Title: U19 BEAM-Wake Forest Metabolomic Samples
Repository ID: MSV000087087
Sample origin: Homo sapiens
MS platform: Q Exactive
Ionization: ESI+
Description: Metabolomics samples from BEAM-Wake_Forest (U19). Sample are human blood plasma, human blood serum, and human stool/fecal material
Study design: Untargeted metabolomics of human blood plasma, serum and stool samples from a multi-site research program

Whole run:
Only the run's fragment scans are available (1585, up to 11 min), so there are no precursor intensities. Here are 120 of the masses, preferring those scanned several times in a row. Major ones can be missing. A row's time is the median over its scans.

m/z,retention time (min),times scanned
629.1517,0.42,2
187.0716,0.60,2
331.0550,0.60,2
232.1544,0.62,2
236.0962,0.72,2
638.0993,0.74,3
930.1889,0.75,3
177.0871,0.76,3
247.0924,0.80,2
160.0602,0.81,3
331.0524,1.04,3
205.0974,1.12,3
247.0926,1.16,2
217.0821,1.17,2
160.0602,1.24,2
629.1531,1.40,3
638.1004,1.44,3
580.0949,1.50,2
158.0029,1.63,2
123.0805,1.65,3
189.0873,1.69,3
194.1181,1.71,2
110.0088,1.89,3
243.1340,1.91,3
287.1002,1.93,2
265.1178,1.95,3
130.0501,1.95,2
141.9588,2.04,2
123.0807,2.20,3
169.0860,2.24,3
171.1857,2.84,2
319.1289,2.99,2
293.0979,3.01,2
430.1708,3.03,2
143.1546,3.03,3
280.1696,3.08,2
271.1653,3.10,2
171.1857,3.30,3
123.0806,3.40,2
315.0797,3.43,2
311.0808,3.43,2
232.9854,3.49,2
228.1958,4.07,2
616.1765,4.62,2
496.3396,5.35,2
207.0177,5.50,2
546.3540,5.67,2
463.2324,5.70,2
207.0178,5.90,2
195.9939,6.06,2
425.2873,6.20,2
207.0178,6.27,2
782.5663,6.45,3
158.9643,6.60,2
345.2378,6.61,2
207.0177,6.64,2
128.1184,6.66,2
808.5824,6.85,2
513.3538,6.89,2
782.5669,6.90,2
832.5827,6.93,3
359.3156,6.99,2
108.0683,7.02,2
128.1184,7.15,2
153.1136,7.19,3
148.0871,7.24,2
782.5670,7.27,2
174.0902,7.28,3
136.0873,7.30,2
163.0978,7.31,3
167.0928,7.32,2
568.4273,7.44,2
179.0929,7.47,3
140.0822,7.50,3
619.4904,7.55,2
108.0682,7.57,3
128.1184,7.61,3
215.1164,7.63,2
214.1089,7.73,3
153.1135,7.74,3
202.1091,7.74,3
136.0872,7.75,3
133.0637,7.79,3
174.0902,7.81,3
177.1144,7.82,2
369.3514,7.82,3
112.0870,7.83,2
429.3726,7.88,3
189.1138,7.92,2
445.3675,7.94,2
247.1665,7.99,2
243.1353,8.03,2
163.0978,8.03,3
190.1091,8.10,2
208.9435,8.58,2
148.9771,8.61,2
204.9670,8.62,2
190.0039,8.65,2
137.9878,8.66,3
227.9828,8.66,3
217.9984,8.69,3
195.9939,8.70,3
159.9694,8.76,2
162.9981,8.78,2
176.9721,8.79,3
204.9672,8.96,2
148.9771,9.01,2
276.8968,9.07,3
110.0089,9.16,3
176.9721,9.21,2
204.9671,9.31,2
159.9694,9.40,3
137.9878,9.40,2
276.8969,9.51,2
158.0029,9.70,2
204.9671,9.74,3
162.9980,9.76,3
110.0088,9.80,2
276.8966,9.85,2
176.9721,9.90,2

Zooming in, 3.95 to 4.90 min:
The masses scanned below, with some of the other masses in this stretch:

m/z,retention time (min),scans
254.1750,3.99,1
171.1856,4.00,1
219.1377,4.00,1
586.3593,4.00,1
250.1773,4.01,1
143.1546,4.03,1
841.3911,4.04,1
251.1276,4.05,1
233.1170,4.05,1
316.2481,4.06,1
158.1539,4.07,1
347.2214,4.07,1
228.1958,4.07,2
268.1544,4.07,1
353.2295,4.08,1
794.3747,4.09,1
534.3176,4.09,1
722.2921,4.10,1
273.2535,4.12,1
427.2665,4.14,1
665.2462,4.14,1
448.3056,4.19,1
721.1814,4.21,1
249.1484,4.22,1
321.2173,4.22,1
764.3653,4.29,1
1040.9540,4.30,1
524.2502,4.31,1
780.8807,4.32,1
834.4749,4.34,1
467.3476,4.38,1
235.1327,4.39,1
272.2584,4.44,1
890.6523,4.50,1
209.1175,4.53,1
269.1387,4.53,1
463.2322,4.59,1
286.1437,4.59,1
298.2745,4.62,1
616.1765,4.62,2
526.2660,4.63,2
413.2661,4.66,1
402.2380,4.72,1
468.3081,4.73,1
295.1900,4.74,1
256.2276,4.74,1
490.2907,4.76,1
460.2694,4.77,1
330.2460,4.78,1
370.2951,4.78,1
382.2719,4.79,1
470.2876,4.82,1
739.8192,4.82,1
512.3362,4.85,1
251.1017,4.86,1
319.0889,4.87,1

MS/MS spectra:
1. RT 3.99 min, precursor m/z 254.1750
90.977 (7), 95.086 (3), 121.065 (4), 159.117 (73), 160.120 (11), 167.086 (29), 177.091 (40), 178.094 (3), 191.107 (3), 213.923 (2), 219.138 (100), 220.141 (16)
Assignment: Ion C14H24NO3+, likely [M+NH4]+ of C14H20O3; structure open. Likely class: Prenol lipids.
Assigned peaks: m/z 121.065 C8H9O+ loss of C6H15NO2; m/z 159.117 C12H15+; m/z 177.091 C11H13O2+; m/z 219.138 C14H19O2+ loss of H2O + NH3

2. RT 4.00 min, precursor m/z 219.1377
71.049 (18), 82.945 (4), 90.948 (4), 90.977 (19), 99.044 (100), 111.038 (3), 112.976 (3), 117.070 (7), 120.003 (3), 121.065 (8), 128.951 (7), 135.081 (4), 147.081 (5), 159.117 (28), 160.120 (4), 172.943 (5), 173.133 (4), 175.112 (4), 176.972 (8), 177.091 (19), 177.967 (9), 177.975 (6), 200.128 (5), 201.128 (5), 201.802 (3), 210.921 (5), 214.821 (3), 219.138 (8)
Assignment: Appears at about the same time as scan 1, and together they fit one molecule, C14H20O3, as [M+NH4]+ there and [M+H-H2O]+ here. So this ion is probably C14H19O2+.
Assigned peaks: m/z 71.049 C4H7O+ loss of C10H12O; m/z 99.044 C5H7O2+ loss of C9H12; m/z 117.070 C9H9+ loss of C5H10O2; m/z 121.065 C8H9O+ loss of C6H10O; m/z 135.081 C9H11O+ loss of C5H8O; m/z 147.081 C10H11O+ loss of C4H8O; m/z 159.117 C12H15+ loss of C2H4O2; m/z 173.133 C13H17+ loss of CH2O2; m/z 175.112 C12H15O+ loss of C2H4O; m/z 177.091 C11H13O2+ loss of C3H6; m/z 201.128 C14H17O+ loss of H2O; m/z 219.138 C14H19O2+ (precursor)
Ranked candidates for C14H18O2 [M+H]+: 1-(4-propan-2-ylphenyl)pentane-1,4-dione, CC(=O)CCC(=O)c1ccc(C(C)C)cc1 (0.18); not listed (0.82)

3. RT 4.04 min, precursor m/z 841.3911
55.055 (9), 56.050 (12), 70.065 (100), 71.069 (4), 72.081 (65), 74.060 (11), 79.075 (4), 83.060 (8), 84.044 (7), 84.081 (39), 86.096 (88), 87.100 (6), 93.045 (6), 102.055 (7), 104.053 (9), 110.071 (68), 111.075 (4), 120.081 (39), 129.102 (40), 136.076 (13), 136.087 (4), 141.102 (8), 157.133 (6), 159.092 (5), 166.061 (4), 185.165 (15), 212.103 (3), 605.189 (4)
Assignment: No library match. No confident formula. By mass alone: 157.133 C8H17N2O+, 141.102 C7H13N2O+, 136.076 C8H10NO+, 129.102 C6H13N2O+, 120.081 C8H10N+, 110.071 C5H8N3+, 102.055 C4H8NO2+, 93.045 C5H5N2+, 86.096 C5H12N+, 84.081 C5H10N+, 84.044 C4H6NO+, 83.060 C4H7N2+, 74.060 C3H8NO+, 72.081 C4H10N+, 70.065 C4H8N+, 56.050 C3H6N+, 55.055 C4H7+. Often a marker: 120.081 (phenylalanine immonium), 110.071 (histidine immonium), 86.096 (leucine or isoleucine immonium); isomers are possible.

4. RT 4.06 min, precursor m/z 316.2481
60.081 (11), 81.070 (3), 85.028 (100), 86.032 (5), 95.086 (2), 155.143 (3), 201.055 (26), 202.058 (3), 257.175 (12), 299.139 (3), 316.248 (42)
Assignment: acylcarnitine; CAR 10:0; C17H33NO4; [M+H]+. Branching and the place of the chain on the backbone are not determined.
Assigned peaks: m/z 60.081 C3H10N+; m/z 85.028 C4H5O2+; m/z 257.175 C14H25O4+ loss of C3H9N; m/z 316.248 C17H34NO4+ (precursor)

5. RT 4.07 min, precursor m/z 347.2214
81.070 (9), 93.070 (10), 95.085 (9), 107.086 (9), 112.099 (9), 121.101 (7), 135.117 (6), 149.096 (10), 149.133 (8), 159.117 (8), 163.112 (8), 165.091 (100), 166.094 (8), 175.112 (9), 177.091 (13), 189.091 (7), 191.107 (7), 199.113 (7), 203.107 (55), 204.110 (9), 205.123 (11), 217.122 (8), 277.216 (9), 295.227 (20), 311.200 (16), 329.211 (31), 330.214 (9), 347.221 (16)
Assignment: The ion is C21H31O4+.
Assigned peaks: m/z 81.070 C6H9+; m/z 93.070 C7H9+; m/z 95.085 C7H11+; m/z 107.086 C8H11+; m/z 121.101 C9H13+; m/z 135.117 C10H15+; m/z 149.096 C10H13O+ loss of C11H18O3; m/z 149.133 C11H17+ loss of C10H14O4; m/z 159.117 C12H15+ loss of C9H16O4; m/z 163.112 C11H15O+ loss of C10H16O3; m/z 165.091 C10H13O2+ loss of C11H18O2; m/z 175.112 C12H15O+ loss of C9H16O3; m/z 177.091 C11H13O2+ loss of C10H18O2; m/z 189.091 C12H13O2+ loss of C9H18O2; m/z 191.107 C12H15O2+ loss of C9H16O2; m/z 199.113 C14H15O+ loss of C7H16O3; m/z 203.107 C13H15O2+ loss of C8H16O2; m/z 205.123 C13H17O2+ loss of C8H14O2; m/z 217.122 C14H17O2+ loss of C7H14O2; m/z 277.216 C18H29O2+ loss of C3H2O2; m/z 311.200 C21H27O2+ loss of 2 H2O; m/z 329.211 C21H29O3+ loss of H2O; m/z 347.221 C21H31O4+ (precursor)

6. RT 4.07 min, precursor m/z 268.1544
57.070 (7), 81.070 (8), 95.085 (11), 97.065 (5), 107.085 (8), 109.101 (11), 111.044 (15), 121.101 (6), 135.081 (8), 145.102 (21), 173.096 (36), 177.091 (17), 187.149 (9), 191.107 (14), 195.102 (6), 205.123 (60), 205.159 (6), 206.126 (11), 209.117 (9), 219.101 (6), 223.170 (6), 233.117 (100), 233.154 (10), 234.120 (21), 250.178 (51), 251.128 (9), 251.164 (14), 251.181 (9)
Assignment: Ion C14H22NO4+, likely [M+NH4]+ of C14H18O4; structure open.
Assigned peaks: m/z 57.070 C4H9+; m/z 81.070 C6H9+ loss of C8H13NO4; m/z 95.085 C7H11+ loss of C7H11NO4; m/z 97.065 C6H9O+ loss of C8H13NO3; m/z 107.085 C8H11+ loss of C6H11NO4; m/z 109.101 C8H13+ loss of C6H9NO4; m/z 111.044 C6H7O2+ loss of C8H15NO2; m/z 121.101 C9H13+ loss of C5H9NO4; m/z 135.081 C9H11O+ loss of C5H11NO3; m/z 145.102 C11H13+ loss of C3H9NO4; m/z 173.096 C12H13O+; m/z 177.091 C11H13O2+ loss of C3H9NO2; m/z 191.107 C12H15O2+ loss of C2H7NO2; m/z 195.102 C11H15O3+ loss of C3H7NO; m/z 205.123 C13H17O2+ loss of CH5NO2; m/z 209.117 C12H17O3+ loss of C2H5NO; m/z 219.101 C13H15O3+; m/z 233.117 C14H17O3+ loss of H2O + NH3; m/z 251.128 C14H19O4+ loss of NH3

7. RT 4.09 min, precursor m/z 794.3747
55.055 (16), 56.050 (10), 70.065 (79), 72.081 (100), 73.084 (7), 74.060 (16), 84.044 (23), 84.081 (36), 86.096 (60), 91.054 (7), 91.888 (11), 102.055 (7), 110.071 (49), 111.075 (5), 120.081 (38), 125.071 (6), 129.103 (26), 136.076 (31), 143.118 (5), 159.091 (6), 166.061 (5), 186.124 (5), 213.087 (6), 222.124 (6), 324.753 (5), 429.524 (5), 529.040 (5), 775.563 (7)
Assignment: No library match. No confident formula. By mass alone: 159.091 C10H11N2+, 143.118 C7H15N2O+, 136.076 C8H10NO+, 129.103 C6H13N2O+, 125.071 C6H9N2O+, 120.081 C8H10N+, 110.071 C5H8N3+, 102.055 C4H8NO2+, 91.054 C7H7+, 86.096 C5H12N+, 84.081 C5H10N+, 84.044 C4H6NO+, 74.060 C3H8NO+, 72.081 C4H10N+, 70.065 C4H8N+, 56.050 C3H6N+, 55.055 C4H7+. Often a marker: 136.076 (tyrosine immonium), 120.081 (phenylalanine immonium), 110.071 (histidine immonium); isomers are possible.

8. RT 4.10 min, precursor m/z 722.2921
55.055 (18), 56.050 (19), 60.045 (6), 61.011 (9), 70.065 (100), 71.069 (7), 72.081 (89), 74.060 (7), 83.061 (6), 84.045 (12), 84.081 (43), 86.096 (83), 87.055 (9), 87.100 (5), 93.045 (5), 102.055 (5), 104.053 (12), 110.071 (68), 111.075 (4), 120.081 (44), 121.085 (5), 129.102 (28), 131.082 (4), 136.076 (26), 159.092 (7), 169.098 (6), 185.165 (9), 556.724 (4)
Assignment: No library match. Formula candidates: C38H48N3O7S2+, score 0.36; C37H44N3O12+, score 0.08. By mass alone: 169.098 C8H13N2O2+, 159.092 C10H11N2+, 136.076 C8H10NO+, 129.102 C6H13N2O+, 120.081 C8H10N+, 110.071 C5H8N3+, 102.055 C4H8NO2+, 87.055 C3H7N2O+, 86.096 C5H12N+, 84.081 C5H10N+, 84.045 C4H6NO+, 83.061 C4H7N2+, 74.060 C3H8NO+, 72.081 C4H10N+, 70.065 C4H8N+, 60.045 C2H6NO+, 56.050 C3H6N+, 55.055 C4H7+. Often a marker: 136.076 (tyrosine immonium), 120.081 (phenylalanine immonium), 110.071 (histidine immonium); isomers are possible.

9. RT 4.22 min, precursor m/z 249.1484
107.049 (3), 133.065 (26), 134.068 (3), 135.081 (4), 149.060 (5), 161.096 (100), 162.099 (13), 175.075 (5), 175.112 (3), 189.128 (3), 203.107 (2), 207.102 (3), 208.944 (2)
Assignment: The ion is C15H21O3+.
Assigned peaks: m/z 133.065 C9H9O+ loss of C6H12O2; m/z 135.081 C9H11O+ loss of C6H10O2; m/z 149.060 C9H9O2+ loss of C6H12O; m/z 161.096 C11H13O+ loss of C4H8O2; m/z 175.075 C11H11O2+ loss of C4H10O

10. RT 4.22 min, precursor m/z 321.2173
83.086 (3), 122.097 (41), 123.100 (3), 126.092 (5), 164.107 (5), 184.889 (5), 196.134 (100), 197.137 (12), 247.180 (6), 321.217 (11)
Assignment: Ion C18H29N2O3+, likely [M+H]+ of C18H28N2O3; structure open.
Assigned peaks: m/z 122.097 C8H12N+ loss of C10H17NO3; m/z 126.092 C7H12NO+ loss of C11H17NO2; m/z 164.107 C10H14NO+ loss of C8H15NO2; m/z 196.134 C11H18NO2+ loss of C7H11NO; m/z 247.180 C15H23N2O+ loss of C3H6O2; m/z 321.217 C18H29N2O3+ (precursor)

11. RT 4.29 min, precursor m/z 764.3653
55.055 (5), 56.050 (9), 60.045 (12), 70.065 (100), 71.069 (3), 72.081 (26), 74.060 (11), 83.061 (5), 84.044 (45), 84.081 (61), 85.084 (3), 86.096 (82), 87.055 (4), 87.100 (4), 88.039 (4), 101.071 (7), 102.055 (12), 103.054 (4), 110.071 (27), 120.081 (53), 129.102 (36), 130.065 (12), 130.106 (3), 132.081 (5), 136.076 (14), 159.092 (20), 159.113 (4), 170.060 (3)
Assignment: Ion formula probably C35H54N7O10S+. This spectrum alone may not be enough to confirm it.
Assigned peaks: m/z 55.055 C4H7+; m/z 56.050 C3H6N+; m/z 60.045 C2H6NO+; m/z 70.065 C4H8N+; m/z 72.081 C4H10N+; m/z 74.060 C3H8NO+; m/z 83.061 C4H7N2+; m/z 84.044 C4H6NO+; m/z 84.081 C5H10N+; m/z 86.096 C5H12N+; m/z 88.039 C3H6NO2+; m/z 101.071 C4H9N2O+; m/z 102.055 C4H8NO2+; m/z 103.054 C8H7+; m/z 110.071 C5H8N3+; m/z 120.081 C8H10N+; m/z 129.102 C6H13N2O+; m/z 130.065 C9H8N+; m/z 132.081 C9H10N+; m/z 136.076 C8H10NO+; m/z 159.092 C10H11N2+

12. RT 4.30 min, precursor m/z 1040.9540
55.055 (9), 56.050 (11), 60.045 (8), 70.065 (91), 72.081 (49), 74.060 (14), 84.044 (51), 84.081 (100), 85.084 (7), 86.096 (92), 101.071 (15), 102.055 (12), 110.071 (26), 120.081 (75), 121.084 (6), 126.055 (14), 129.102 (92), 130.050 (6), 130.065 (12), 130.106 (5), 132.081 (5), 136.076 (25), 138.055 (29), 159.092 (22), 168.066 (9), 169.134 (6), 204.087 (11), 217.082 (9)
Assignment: Ion formula probably C67H126NO6+. This spectrum alone may not be enough to confirm it.
Assigned peaks: m/z 55.055 C4H7+; m/z 168.066 C8H10NO3+; m/z 204.087 C8H14NO5+

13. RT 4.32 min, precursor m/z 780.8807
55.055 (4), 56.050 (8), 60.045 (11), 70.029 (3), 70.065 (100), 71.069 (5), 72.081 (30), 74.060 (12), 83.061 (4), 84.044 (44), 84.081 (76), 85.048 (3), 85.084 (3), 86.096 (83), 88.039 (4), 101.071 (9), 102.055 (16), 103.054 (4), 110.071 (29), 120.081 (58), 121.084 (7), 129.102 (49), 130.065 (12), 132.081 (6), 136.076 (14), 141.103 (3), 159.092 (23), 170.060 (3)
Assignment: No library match. No confident formula. By mass alone: 159.092 C10H11N2+, 136.076 C8H10NO+, 132.081 C9H10N+, 130.065 C9H8N+, 129.102 C6H13N2O+, 120.081 C8H10N+, 110.071 C5H8N3+, 102.055 C4H8NO2+, 101.071 C4H9N2O+, 86.096 C5H12N+, 84.081 C5H10N+, 84.044 C4H6NO+, 74.060 C3H8NO+, 72.081 C4H10N+, 70.065 C4H8N+, 60.045 C2H6NO+, 56.050 C3H6N+. Often a marker: 159.092 (tryptophan immonium), 120.081 (phenylalanine immonium), 110.071 (histidine immonium); isomers are possible.

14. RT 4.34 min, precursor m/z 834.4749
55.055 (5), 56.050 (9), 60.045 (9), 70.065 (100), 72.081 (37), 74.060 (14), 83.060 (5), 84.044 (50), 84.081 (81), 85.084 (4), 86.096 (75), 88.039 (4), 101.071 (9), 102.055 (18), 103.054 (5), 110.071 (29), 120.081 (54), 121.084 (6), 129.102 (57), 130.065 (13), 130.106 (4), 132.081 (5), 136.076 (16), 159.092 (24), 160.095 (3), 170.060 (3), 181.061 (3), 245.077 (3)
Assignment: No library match. No confident formula. By mass alone: 159.092 C10H11N2+, 136.076 C8H10NO+, 132.081 C9H10N+, 130.065 C9H8N+, 129.102 C6H13N2O+, 120.081 C8H10N+, 110.071 C5H8N3+, 102.055 C4H8NO2+, 101.071 C4H9N2O+, 86.096 C5H12N+, 84.081 C5H10N+, 84.044 C4H6NO+, 83.060 C4H7N2+, 74.060 C3H8NO+, 72.081 C4H10N+, 70.065 C4H8N+, 60.045 C2H6NO+, 56.050 C3H6N+. Often a marker: 159.092 (tryptophan immonium), 136.076 (tyrosine immonium), 120.081 (phenylalanine immonium); isomers are possible.

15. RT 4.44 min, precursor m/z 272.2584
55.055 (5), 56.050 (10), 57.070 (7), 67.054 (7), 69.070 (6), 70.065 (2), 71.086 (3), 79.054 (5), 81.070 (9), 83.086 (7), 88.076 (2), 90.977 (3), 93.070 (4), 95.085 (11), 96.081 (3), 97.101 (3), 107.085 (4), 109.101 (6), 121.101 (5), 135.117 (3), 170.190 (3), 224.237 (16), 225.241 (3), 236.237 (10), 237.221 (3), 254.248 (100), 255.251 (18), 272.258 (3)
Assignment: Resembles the [M+H]+ spectrum of SPB 17:1;O2 (m/z 286.2741); the precursor differs by -CH2. Ion C16H34NO2+, neutral C16H33NO2. Suggests one CH2 fewer (demethylated form or lower homolog). The link is tentative.
Assigned peaks: m/z 55.055 C4H7+; m/z 56.050 C3H6N+; m/z 57.070 C4H9+; m/z 67.054 C5H7+; m/z 69.070 C5H9+; m/z 70.065 C4H8N+; m/z 71.086 C5H11+; m/z 79.054 C6H7+; m/z 81.070 C6H9+; m/z 83.086 C6H11+ loss of C10H23NO2; m/z 93.070 C7H9+; m/z 95.085 C7H11+; m/z 96.081 C6H10N+; m/z 97.101 C7H13+ loss of C9H21NO2; m/z 107.085 C8H11+; m/z 109.101 C8H13+; m/z 121.101 C9H13+; m/z 135.117 C10H15+; m/z 224.237 C15H30N+ loss of CH4O2; m/z 236.237 C16H30N+ loss of 2 H2O; m/z 254.248 C16H32NO+ loss of H2O; m/z 272.258 C16H34NO2+ (precursor)

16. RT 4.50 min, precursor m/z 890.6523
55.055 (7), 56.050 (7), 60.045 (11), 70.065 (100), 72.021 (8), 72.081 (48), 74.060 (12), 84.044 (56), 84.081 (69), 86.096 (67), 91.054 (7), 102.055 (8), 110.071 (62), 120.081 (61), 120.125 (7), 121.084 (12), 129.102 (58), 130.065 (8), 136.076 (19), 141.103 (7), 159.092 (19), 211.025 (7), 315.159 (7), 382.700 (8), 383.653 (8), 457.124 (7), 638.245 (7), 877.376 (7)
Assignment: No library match. No confident formula. By mass alone: 159.092 C10H11N2+, 141.103 C7H13N2O+, 136.076 C8H10NO+, 130.065 C9H8N+, 129.102 C6H13N2O+, 120.081 C8H10N+, 110.071 C5H8N3+, 102.055 C4H8NO2+, 91.054 C7H7+, 86.096 C5H12N+, 84.081 C5H10N+, 84.044 C4H6NO+, 74.060 C3H8NO+, 72.081 C4H10N+, 70.065 C4H8N+, 60.045 C2H6NO+. Often a marker: 159.092 (tryptophan immonium), 136.076 (tyrosine immonium), 120.081 (phenylalanine immonium); isomers are possible.

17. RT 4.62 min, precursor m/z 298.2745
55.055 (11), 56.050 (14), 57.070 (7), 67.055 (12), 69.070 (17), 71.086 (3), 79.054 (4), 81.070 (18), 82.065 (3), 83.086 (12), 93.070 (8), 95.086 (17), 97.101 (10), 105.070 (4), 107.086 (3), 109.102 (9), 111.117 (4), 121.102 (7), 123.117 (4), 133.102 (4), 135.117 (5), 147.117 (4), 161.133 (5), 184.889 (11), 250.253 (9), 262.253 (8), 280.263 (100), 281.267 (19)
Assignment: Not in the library, but it fragments like SPB 17:1;O2 offset by +12.0000 = +C. So [M+H]+ of C18H35NO2. Treat the relationship as a lead only.
Assigned peaks: m/z 55.055 C4H7+; m/z 56.050 C3H6N+; m/z 57.070 C4H9+; m/z 67.055 C5H7+; m/z 69.070 C5H9+; m/z 71.086 C5H11+; m/z 79.054 C6H7+; m/z 81.070 C6H9+; m/z 82.065 C5H8N+; m/z 83.086 C6H11+; m/z 93.070 C7H9+; m/z 95.086 C7H11+; m/z 97.101 C7H13+; m/z 105.070 C8H9+; m/z 107.086 C8H11+; m/z 109.102 C8H13+ loss of C10H23NO2; m/z 111.117 C8H15+ loss of C10H21NO2; m/z 121.102 C9H13+; m/z 123.117 C9H15+ loss of C9H21NO2; m/z 133.102 C10H13+; m/z 135.117 C10H15+; m/z 147.117 C11H15+; m/z 161.133 C12H17+; m/z 250.253 C17H32N+ loss of CH4O2; m/z 262.253 C18H32N+ loss of 2 H2O; m/z 280.263 C18H34NO+ loss of H2O

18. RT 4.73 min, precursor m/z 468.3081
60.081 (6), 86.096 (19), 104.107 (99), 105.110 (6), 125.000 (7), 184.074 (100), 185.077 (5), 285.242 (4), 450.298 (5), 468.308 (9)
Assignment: Fragments are those of a lysophosphatidylcholine. Mass fits LPC 14:0, C22H46NO7P, as [M+H]+.
Assigned peaks: m/z 60.081 C3H10N+; m/z 86.096 C5H12N+; m/z 104.107 C5H14NO+; m/z 125.000 C2H6O4P+; m/z 184.074 C5H15NO4P+; m/z 450.298 C22H45NO6P+ loss of H2O; m/z 468.308 C22H47NO7P+ (precursor)

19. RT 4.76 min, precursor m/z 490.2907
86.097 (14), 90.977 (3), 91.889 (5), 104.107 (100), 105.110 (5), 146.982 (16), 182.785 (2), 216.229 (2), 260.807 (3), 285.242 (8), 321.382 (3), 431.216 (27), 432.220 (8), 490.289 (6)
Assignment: Elutes with scan 18, and the two masses fit one molecule, C22H46NO7P, as [M+H]+ there and [M+Na]+ here. C22H46NO7P, seen as [M+Na]+: LPC 14:0. Belongs to lysophosphatidylcholine.
Assigned peaks: m/z 86.097 C5H12N+; m/z 104.107 C5H14NO+; m/z 146.982 C2H5NaO4P+; m/z 285.242 C17H33O3+; m/z 431.216 C19H37NaO7P+ loss of C3H9N; m/z 490.289 C22H46NNaO7P+ (precursor)

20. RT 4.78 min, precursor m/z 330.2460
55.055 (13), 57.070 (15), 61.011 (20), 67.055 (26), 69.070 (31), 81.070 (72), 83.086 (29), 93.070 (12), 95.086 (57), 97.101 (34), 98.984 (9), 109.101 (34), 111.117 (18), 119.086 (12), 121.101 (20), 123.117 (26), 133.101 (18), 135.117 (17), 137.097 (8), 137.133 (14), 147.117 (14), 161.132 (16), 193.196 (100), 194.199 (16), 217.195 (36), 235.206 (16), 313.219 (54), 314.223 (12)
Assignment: Best formula C18H35NO2S as [M+H]+; not identified further.
Assigned peaks: m/z 55.055 C4H7+; m/z 57.070 C4H9+; m/z 61.011 C2H5S+; m/z 67.055 C5H7+; m/z 69.070 C5H9+; m/z 81.070 C6H9+; m/z 83.086 C6H11+; m/z 93.070 C7H9+; m/z 95.086 C7H11+; m/z 97.101 C7H13+; m/z 109.101 C8H13+; m/z 111.117 C8H15+; m/z 119.086 C9H11+; m/z 121.101 C9H13+; m/z 123.117 C9H15+; m/z 133.101 C10H13+; m/z 135.117 C10H15+; m/z 137.097 C9H13O+; m/z 137.133 C10H17+ loss of C8H19NO2S; m/z 147.117 C11H15+; m/z 161.132 C12H17+; m/z 193.196 C14H25+ loss of C4H11NO2S; m/z 217.195 C16H25+; m/z 235.206 C16H27O+; m/z 313.219 C18H33O2S+ loss of NH3

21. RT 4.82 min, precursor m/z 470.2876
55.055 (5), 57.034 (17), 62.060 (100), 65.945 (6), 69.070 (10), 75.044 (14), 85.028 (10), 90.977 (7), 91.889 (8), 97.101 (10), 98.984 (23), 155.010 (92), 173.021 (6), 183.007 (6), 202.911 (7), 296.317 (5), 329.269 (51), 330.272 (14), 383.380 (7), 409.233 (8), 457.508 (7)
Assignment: Tentatively the lipid LPE 16:0;O (C21H44NO8P, [M+H]+).
Assigned peaks: m/z 55.055 C4H7+; m/z 57.034 C3H5O+; m/z 62.060 C2H8NO+; m/z 69.070 C5H9+; m/z 75.044 C3H7O2+; m/z 85.028 C4H5O2+; m/z 97.101 C7H13+; m/z 98.984 H4O4P+; m/z 155.010 C3H8O5P+; m/z 173.021 C3H10O6P+; m/z 329.269 C19H37O4+ loss of C2H8NO4P

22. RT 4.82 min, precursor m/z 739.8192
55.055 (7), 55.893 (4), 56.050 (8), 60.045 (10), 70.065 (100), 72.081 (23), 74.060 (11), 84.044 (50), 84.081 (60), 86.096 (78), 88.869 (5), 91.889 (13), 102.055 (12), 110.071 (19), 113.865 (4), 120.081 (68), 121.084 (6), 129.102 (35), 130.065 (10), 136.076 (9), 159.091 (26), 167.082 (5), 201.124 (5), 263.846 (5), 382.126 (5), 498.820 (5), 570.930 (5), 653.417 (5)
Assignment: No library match. No confident formula. By mass alone: 159.091 C10H11N2+, 136.076 C8H10NO+, 130.065 C9H8N+, 129.102 C6H13N2O+, 120.081 C8H10N+, 110.071 C5H8N3+, 102.055 C4H8NO2+, 86.096 C5H12N+, 84.081 C5H10N+, 84.044 C4H6NO+, 74.060 C3H8NO+, 72.081 C4H10N+, 70.065 C4H8N+, 60.045 C2H6NO+, 56.050 C3H6N+, 55.055 C4H7+. Often a marker: 159.091 (tryptophan immonium), 120.081 (phenylalanine immonium), 110.071 (histidine immonium); isomers are possible.

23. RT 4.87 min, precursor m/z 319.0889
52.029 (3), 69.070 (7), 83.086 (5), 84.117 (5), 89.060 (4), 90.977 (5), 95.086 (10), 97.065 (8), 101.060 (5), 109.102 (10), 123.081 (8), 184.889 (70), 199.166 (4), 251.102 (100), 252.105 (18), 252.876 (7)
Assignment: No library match. No confident formula. By mass alone: 123.081 C8H11O+, 109.102 C8H13+, 97.065 C6H9O+, 95.086 C7H11+, 69.070 C5H9+.

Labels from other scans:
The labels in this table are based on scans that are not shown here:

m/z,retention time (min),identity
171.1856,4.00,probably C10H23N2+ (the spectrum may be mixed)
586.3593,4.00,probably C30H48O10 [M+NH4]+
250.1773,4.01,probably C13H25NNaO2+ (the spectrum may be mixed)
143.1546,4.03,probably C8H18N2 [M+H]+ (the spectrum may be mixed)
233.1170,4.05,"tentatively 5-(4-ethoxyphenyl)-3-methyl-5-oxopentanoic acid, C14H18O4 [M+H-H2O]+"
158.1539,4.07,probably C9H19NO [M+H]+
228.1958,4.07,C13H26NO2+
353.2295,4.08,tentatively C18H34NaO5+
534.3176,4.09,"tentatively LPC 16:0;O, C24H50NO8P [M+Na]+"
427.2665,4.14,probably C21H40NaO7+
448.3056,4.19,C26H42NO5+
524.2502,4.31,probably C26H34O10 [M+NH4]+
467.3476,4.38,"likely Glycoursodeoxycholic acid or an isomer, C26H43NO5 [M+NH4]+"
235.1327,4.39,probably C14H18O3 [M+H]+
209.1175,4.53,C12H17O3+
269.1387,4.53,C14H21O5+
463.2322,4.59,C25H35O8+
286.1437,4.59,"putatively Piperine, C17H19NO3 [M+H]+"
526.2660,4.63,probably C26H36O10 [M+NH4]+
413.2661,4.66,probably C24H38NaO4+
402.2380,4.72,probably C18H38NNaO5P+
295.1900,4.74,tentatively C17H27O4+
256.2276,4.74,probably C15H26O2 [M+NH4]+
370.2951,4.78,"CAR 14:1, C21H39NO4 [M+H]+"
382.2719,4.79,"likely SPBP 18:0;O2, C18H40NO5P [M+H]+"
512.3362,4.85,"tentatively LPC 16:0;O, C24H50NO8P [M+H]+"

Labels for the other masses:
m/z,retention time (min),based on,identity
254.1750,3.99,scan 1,probably C14H20O3 [M+NH4]+
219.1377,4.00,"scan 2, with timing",probably [M+H-H2O]+ of the molecule that gives 254.1750 (C14H20O3)
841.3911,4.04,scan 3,unassigned
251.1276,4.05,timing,probably [M+H]+ of the molecule that gives 233.1170 (C14H18O4)
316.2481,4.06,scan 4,"CAR 10:0, C17H33NO4 [M+H]+"
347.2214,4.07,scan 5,C21H31O4+
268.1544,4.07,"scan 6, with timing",probably [M+NH4]+ of the molecule that gives 233.1170 (C14H18O4)
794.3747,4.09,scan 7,unassigned
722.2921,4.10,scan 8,unassigned
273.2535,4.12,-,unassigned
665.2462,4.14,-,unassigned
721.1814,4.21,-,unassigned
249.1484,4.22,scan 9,C15H21O3+
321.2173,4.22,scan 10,probably C18H28N2O3 [M+H]+
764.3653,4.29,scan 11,tentatively C35H54N7O10S+
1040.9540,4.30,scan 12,tentatively C67H126NO6+
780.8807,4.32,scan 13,unassigned
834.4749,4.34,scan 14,unassigned
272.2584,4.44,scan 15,probably C16H33NO2 [M+H]+
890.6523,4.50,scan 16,unassigned
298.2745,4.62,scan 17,probably C18H35NO2 [M+H]+
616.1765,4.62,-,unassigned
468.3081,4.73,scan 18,"LPC 14:0, C22H46NO7P [M+H]+"
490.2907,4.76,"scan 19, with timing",probably [M+Na]+ of the molecule that gives 468.3081 (LPC 14:0)
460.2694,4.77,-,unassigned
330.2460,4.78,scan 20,probably C18H35NO2S [M+H]+
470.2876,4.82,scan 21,"tentatively LPE 16:0;O, C21H44NO8P [M+H]+"
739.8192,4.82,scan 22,unassigned
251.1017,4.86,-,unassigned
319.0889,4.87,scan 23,unassigned

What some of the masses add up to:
- At 3.99 min, 2 masses probably come from one molecule, C14H20O3: 254.1750 [M+NH4]+ and 219.1377 [M+H-H2O]+.
- At 4.05 min, 3 masses probably come from one molecule, tentatively 5-(4-ethoxyphenyl)-3-methyl-5-oxopentanoic acid (C14H18O4): 233.1170 [M+H-H2O]+, 251.1276 [M+H]+ and 268.1544 [M+NH4]+.
- At 4.73 min, 2 masses probably come from one molecule, LPC 14:0 (C22H46NO7P): 468.3081 [M+H]+ and 490.2907 [M+Na]+.